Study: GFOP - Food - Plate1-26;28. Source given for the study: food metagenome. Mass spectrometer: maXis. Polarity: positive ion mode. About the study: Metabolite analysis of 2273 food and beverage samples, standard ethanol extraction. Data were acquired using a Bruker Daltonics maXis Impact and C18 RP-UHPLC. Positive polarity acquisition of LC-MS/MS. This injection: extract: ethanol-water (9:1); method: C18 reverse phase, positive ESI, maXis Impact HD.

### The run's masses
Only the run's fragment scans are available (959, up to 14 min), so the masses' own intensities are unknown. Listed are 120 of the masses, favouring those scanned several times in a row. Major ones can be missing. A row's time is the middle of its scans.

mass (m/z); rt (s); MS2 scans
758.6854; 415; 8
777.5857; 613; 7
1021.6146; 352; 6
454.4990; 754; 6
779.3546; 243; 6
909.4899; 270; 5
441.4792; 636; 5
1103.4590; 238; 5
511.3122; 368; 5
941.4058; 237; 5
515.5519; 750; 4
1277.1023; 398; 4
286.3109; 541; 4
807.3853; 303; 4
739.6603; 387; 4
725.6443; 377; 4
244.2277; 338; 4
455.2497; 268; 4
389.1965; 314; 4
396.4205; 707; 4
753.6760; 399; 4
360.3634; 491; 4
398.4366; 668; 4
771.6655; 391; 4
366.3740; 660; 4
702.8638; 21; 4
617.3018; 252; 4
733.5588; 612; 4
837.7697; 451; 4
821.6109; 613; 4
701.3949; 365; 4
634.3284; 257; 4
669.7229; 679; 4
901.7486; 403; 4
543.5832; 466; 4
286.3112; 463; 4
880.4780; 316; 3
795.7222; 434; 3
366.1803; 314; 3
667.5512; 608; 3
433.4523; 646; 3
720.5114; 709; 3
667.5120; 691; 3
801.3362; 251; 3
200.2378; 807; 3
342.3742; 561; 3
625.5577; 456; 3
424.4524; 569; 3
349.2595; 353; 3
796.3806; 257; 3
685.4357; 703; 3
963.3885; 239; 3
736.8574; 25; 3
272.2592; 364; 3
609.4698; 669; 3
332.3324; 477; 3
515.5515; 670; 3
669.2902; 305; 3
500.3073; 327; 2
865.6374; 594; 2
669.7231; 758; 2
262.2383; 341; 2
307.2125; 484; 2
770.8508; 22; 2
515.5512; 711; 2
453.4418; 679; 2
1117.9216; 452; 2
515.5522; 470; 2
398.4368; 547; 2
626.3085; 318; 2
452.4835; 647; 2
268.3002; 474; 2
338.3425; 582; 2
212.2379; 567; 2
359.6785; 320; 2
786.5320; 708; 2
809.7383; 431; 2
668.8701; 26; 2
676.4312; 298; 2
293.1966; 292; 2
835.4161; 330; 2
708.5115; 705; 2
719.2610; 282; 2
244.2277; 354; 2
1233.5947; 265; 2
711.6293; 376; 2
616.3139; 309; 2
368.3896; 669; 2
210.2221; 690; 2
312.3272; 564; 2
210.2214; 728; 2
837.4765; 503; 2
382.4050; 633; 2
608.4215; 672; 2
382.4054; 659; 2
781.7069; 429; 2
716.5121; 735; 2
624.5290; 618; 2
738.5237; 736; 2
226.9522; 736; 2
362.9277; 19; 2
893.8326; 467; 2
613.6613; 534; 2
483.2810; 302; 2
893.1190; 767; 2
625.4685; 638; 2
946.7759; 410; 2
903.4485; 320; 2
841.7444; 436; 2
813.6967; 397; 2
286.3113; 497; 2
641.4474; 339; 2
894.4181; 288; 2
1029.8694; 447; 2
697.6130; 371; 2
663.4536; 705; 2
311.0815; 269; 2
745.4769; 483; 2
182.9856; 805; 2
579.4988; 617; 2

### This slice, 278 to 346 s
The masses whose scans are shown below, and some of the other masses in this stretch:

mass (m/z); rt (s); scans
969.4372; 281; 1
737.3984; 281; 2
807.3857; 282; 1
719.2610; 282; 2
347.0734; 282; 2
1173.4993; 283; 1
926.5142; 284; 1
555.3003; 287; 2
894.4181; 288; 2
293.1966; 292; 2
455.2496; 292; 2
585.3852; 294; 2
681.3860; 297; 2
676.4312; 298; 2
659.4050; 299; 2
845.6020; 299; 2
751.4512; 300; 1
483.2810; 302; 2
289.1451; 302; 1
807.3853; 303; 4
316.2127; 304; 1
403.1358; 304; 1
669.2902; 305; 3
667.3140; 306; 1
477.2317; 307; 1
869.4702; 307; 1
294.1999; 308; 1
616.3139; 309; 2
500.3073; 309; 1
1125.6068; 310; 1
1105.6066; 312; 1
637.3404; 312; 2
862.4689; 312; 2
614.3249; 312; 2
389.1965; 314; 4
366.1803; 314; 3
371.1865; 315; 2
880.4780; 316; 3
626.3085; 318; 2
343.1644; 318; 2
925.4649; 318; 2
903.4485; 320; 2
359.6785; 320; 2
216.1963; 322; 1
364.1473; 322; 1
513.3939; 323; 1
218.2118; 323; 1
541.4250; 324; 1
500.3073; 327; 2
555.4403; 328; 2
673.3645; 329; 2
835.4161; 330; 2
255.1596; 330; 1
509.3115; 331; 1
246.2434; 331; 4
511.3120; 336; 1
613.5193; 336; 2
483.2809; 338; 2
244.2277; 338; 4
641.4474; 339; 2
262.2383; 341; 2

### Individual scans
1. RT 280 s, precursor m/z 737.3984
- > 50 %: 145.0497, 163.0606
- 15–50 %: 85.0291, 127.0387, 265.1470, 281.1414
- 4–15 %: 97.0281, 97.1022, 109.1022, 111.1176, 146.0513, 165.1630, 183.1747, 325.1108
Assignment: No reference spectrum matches. No formula scored well. Small ions: 163.0606 C6H11O5+, 111.1176 C8H15+, 85.0291 C4H5O2+. Possible markers: 163.0606 (hexose oxonium).

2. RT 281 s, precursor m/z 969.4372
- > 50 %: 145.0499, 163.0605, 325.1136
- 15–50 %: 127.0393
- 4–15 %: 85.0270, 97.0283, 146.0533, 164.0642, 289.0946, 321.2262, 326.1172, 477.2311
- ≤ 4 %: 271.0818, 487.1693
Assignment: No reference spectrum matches. No formula scored well. Small ions: 163.0605 C6H11O5+, 127.0393 C6H7O3+. Possible markers: 163.0605 (hexose oxonium).

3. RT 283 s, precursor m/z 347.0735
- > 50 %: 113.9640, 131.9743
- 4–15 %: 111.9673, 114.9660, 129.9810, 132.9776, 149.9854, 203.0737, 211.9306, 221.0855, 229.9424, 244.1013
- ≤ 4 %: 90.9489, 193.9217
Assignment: Reads as inorganic or metal-containing ion.

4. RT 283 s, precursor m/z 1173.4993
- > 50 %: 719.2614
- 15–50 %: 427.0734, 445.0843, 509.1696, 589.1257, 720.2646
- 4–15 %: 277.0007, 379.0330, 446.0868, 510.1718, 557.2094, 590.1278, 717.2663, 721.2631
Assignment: Ion formula probably C62H77O22+. This ion alone may not settle the call.
Annotated peaks:
  719.2614 = C28H47O21+
  445.0843 = C14H21O16+
  427.0734 = C14H19O15+

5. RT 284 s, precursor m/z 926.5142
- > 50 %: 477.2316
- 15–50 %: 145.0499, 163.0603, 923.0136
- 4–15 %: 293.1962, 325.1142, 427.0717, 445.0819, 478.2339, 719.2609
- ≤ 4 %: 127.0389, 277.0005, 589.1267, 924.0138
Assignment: Ion formula probably C47H76NO17+.
Annotated peaks:
  477.2316 = C32H31NO3+•
  445.0819 = C14H21O16+
  427.0717 = C14H19O15+
  325.1142 = C12H21O10+
  293.1962 = C14H29O6+
  163.0603 = C6H11O5+
  145.0499 = C6H9O4+

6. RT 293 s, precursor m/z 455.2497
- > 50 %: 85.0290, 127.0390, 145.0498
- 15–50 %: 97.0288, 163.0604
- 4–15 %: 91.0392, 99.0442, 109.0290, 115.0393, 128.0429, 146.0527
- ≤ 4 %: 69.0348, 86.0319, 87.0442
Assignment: Composition C20H39O11+; not identified further.
Annotated peaks:
  163.0604 = C6H11O5+
  145.0498 = C6H9O4+
  127.0390 = C6H7O3+
  115.0393 = C5H7O3+
  109.0290 = C6H5O2+
  99.0442 = C5H7O2+
  97.0288 = C5H5O2+
  91.0392 = C3H7O3+
  85.0290 = C4H5O2+

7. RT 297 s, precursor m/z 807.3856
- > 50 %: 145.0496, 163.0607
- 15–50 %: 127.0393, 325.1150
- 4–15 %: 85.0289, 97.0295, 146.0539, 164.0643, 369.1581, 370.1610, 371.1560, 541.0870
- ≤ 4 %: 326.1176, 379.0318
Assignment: Ion C34H63O21+, likely [M+H]+ of C34H62O21; structure open.
Ranked candidates for C34H62O21 [M+H]+:
  CCCCCCCCCCOC1OC(CO)C(OC2OC(CO)C(OC3OC(CO)C(OC4OC(CO)C(O)C(O)C4O)C(O)C3O)C(O)C2O)C(O)C1O, p=0.21
  something else, p=0.79
Annotated peaks:
  541.0870 = C15H25O21+
  371.1560 = C14H27O11+
  325.1150 = C12H21O10+
  163.0607 = C6H11O5+
  145.0496 = C6H9O4+
  127.0393 = C6H7O3+
  97.0295 = C5H5O2+
  85.0289 = C4H5O2+

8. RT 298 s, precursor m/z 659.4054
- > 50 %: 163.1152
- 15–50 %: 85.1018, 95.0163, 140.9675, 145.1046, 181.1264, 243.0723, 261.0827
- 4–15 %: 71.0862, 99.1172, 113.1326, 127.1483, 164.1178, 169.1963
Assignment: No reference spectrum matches. No formula scored well. Small ions: 127.1483 C9H19+, 113.1326 C8H17+, 99.1172 C7H15+, 85.1018 C6H13+, 71.0862 C5H11+.

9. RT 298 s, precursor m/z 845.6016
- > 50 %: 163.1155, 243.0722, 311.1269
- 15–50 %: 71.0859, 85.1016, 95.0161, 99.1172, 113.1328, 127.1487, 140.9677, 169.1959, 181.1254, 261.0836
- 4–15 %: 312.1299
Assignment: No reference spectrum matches. No formula scored well. Small ions: 169.1959 C12H25+, 127.1487 C9H19+, 113.1328 C8H17+, 99.1172 C7H15+, 85.1016 C6H13+, 71.0859 C5H11+.

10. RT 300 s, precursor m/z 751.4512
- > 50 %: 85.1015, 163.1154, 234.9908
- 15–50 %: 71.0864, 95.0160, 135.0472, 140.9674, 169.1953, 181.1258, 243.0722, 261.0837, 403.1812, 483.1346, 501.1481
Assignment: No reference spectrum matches. No formula scored well. Small ions: 169.1953 C12H25+, 85.1015 C6H13+, 71.0864 C5H11+.

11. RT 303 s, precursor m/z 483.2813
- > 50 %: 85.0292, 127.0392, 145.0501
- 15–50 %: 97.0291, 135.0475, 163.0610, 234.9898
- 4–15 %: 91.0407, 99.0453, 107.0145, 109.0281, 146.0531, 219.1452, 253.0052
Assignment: Composition C22H43O11+; not identified further.
Annotated peaks:
  163.0610 = C6H11O5+
  145.0501 = C6H9O4+
  127.0392 = C6H7O3+
  109.0281 = C6H5O2+
  97.0291 = C5H5O2+
  85.0292 = C4H5O2+

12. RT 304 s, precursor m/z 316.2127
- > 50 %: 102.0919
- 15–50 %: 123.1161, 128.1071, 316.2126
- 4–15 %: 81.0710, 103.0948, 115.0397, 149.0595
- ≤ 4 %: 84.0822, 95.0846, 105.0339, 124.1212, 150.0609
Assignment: Ion C16H30NO5+, likely [M+H]+ of C16H29NO5; structure open.
Ranked candidates for C16H29NO5 [M+H]+:
  COC(=O)CCC(=O)OCCN1C(C)(C)CC(O)CC1(C)C, p=0.11
  CC1(C)CC(OC(=O)CCCC(=O)O)CC(C)(C)N1CCO (in silico), p=0.03
  COC(=O)CCC(=O)OC1CC(C)(C)N(CCO)C(C)(C)C1 (in silico), p=0.03
  something else, p=0.83
Annotated peaks:
  316.2126 = precursor
  149.0595 = C9H9O2+
  128.1071 = C7H14NO+
  123.1161 = C9H15+
  115.0397 = C5H7O3+
  102.0919 = C5H12NO+
  81.0710 = C6H9+

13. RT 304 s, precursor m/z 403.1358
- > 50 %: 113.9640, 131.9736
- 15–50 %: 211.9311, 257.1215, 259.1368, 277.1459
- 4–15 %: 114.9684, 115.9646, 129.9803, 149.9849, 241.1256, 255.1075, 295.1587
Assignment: Likely iron adduct ion: FeC16H31N2O4S+.

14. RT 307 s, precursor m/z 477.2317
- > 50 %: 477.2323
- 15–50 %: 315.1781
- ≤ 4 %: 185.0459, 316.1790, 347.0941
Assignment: Composition C20H38NaO11+; not identified further.
Annotated peaks:
  477.2323 = precursor
  347.0941 = C12H20NaO10+
  315.1781 = C14H28NaO6+

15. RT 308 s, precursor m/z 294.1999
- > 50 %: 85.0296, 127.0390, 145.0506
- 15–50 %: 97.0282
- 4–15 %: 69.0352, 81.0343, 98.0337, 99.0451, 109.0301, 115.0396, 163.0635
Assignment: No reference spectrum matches. No formula scored well. Small ions: 81.0343 C5H5O+.

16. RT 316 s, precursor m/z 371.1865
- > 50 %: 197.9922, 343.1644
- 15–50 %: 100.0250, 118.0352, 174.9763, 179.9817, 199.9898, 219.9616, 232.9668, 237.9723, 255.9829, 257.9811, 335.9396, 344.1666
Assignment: Composition C22H27O5+; not identified further. A better scan would help confirm this. Some main peaks are unassigned, so the spectrum may be mixed.

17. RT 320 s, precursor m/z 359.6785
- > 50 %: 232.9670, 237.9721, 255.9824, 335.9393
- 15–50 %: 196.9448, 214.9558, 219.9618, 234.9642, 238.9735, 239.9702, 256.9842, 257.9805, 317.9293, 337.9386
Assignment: Reads as inorganic or metal-containing ion.

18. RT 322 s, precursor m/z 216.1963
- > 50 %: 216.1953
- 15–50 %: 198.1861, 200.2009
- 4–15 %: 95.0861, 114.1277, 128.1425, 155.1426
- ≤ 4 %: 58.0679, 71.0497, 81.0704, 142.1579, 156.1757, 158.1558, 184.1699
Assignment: Composition C12H26NO2+; not identified further.
Annotated peaks:
  216.1953 = precursor
  198.1861 = C12H24NO+
  184.1699 = C11H22NO+
  156.1757 = C10H22N+
  155.1426 = C10H19O+
  114.1277 = C7H16N+
  95.0861 = C7H11+
  81.0704 = C6H9+
  71.0497 = C4H7O+

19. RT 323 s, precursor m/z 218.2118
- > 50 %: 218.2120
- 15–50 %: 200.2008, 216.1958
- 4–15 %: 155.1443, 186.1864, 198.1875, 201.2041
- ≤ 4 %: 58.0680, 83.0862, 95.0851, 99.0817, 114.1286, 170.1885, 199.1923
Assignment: Composition C12H28NO2+; not identified further.
Annotated peaks:
  218.2120 = precursor
  200.2008 = C12H26NO+
  186.1864 = C11H24NO+
  155.1443 = C10H19O+
  114.1286 = C7H16N+
  95.0851 = C7H11+
  83.0862 = C6H11+

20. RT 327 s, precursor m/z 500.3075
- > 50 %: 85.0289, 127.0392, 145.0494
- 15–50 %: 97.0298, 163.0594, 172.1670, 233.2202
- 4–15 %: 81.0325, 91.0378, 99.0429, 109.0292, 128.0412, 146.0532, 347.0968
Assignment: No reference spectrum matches. No formula scored well. Small ions: 127.0392 C6H7O3+, 109.0292 C6H5O2+, 85.0289 C4H5O2+.

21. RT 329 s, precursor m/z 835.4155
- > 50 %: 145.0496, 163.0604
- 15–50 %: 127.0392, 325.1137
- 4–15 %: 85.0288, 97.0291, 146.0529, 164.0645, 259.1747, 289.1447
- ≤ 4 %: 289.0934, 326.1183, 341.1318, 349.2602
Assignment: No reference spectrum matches. No formula scored well. Small ions: 127.0392 C6H7O3+, 85.0288 C4H5O2+.

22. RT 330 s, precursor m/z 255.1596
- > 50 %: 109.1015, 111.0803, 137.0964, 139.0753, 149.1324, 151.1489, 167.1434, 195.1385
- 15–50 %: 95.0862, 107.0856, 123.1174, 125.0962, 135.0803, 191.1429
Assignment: Composition C14H23O4+; not identified further.
Annotated peaks:
  195.1385 = C12H19O2+
  191.1429 = C13H19O+
  167.1434 = C11H19O+
  151.1489 = C11H19+
  149.1324 = C11H17+
  139.0753 = C8H11O2+
  137.0964 = C9H13O+
  135.0803 = C9H11O+
  125.0962 = C8H13O+
  123.1174 = C9H15+
  111.0803 = C7H11O+
  109.1015 = C8H13+
  107.0856 = C8H11+
  95.0862 = C7H11+

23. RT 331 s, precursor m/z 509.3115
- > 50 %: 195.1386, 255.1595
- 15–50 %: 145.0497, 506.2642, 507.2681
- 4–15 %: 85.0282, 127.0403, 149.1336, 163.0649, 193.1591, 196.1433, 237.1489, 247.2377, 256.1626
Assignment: Ion formula probably C28H45O8+.
Annotated peaks:
  255.1595 = C14H23O4+
  237.1489 = C14H21O3+
  195.1386 = C12H19O2+
  193.1591 = C13H21O+
  149.1336 = C11H17+
  145.0497 = C6H9O4+
  85.0282 = C4H5O2+

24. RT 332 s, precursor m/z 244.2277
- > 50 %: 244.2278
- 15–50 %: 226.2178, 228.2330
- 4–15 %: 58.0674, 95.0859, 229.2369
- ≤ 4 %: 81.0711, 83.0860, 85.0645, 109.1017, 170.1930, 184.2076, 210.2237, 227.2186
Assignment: Composition C14H30NO2+; not identified further.

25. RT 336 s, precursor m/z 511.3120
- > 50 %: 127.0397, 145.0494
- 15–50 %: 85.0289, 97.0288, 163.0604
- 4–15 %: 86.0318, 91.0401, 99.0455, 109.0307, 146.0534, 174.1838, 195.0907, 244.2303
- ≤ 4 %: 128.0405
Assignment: [M+H]+ of C24H46O11; a weak lead is CCCCCCCCCCCCOC1OC(CO)C(OC2OC(CO)C(O)C(O)C2O)C(O)C1O or something close to it. Class: Fatty Acyls.
Ranked candidates for C24H46O11 [M+H]+:
  CCCCCCCCCCCCOC1OC(CO)C(OC2OC(CO)C(O)C(O)C2O)C(O)C1O, p=0.15
  CCCCCCCCCCCCOC1OC(COC2OC(CO)C(O)C(O)C2O)C(O)C(O)C1O, p=0.15
  CCCCCCCCCCCCOC1OC(CO)C(O)C(O)C1OC1OC(CO)C(O)C(O)C1O, p=0.04
  something else, p=0.66
Annotated peaks:
  163.0604 = C6H11O5+
  145.0494 = C6H9O4+
  127.0397 = C6H7O3+
  97.0288 = C5H5O2+
  91.0401 = C3H7O3+
  85.0289 = C4H5O2+

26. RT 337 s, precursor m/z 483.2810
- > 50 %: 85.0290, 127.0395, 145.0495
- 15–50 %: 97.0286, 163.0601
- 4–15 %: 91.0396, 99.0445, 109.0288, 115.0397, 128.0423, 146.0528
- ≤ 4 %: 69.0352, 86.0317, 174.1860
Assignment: Composition C22H43O11+; not identified further.
Annotated peaks:
  163.0601 = C6H11O5+
  145.0495 = C6H9O4+
  127.0395 = C6H7O3+
  115.0397 = C5H7O3+
  109.0288 = C6H5O2+
  99.0445 = C5H7O2+
  97.0286 = C5H5O2+
  91.0396 = C3H7O3+
  85.0290 = C4H5O2+

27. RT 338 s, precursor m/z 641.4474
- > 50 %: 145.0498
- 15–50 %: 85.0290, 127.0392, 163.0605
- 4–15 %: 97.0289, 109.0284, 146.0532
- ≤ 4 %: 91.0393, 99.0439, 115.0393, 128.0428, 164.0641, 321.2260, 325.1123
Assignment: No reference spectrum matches. No formula scored well. Small ions: 127.0392 C6H7O3+, 109.0284 C6H5O2+, 97.0289 C5H5O2+, 85.0290 C4H5O2+.

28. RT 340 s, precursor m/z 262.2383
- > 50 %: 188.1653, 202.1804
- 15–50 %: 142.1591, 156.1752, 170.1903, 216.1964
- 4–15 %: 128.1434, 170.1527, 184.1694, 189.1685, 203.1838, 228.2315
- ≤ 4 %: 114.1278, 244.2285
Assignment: Ion formula probably C14H32NO3+.
Annotated peaks:
  216.1964 = C12H26NO2+
  202.1804 = C11H24NO2+
  188.1653 = C10H22NO2+
  184.1694 = C11H22NO+
  170.1903 = C11H24N+
  156.1752 = C10H22N+
  142.1591 = C9H20N+
  128.1434 = C8H18N+

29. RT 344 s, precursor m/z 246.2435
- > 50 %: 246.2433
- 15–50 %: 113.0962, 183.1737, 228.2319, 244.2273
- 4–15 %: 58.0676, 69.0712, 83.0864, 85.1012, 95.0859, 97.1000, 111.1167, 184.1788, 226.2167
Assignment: Composition C14H32NO2+; not identified further.
Annotated peaks:
  246.2433 = precursor
  228.2319 = C14H30NO+
  183.1737 = C12H23O+
  113.0962 = C7H13O+
  111.1167 = C8H15+
  95.0859 = C7H11+
  85.1012 = C6H13+
  83.0864 = C6H11+

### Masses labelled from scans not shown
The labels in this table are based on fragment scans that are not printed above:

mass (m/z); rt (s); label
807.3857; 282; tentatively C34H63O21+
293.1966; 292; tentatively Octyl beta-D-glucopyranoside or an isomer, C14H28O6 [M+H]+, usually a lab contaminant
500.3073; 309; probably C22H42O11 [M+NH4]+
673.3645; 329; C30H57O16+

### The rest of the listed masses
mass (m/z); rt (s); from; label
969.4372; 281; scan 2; unknown
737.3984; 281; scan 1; unknown
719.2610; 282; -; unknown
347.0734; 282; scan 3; probably an inorganic or metal-containing ion
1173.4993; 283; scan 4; tentatively C62H77O22+
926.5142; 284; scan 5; tentatively C47H76NO17+
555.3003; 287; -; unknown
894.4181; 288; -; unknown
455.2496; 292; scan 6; C20H39O11+
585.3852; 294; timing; probably [2M+H]+ of the molecule that gives 293.1966 (tentatively Octyl beta-D-glucopyranoside or an isomer), usually a lab contaminant
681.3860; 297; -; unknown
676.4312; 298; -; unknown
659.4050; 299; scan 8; unknown
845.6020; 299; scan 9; unknown
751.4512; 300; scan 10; unknown
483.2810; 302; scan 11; C22H43O11+
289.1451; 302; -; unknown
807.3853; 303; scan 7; probably C34H62O21 [M+H]+
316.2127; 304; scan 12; probably C16H29NO5 [M+H]+
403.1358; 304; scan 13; probably an iron adduct ion
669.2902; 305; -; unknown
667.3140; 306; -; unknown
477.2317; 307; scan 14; C20H38NaO11+
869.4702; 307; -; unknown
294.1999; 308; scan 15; unknown
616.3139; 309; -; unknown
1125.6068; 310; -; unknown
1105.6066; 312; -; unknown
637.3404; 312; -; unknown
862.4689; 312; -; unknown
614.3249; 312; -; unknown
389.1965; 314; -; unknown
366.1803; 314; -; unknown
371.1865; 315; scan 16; probably C22H27O5+ (the spectrum may be mixed)
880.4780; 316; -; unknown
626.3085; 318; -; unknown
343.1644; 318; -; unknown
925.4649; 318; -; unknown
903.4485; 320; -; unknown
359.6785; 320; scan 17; probably an inorganic or metal-containing ion
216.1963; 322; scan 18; C12H26NO2+
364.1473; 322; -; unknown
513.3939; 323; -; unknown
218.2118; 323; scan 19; C12H28NO2+
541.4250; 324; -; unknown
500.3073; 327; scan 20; unknown
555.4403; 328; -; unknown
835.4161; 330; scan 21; unknown
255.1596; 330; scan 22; C14H23O4+
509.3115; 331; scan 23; tentatively C28H45O8+
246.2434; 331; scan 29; C14H32NO2+
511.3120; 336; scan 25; tentatively CCCCCCCCCCCCOC1OC(CO)C(OC2OC(CO)C(O)C(O)C2O)C(O)C1O or an isomer, C24H46O11 [M+H]+, usually a lab contaminant
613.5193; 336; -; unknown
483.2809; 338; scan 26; C22H43O11+
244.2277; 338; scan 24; probably C14H30NO2+
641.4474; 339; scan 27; unknown
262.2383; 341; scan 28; tentatively C14H32NO3+

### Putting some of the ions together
- At 292 s, 2 masses probably come from one molecule, tentatively Octyl beta-D-glucopyranoside or an isomer (C14H28O6), usually a lab contaminant: 293.1966 [M+H]+ and 585.3852 [2M+H]+.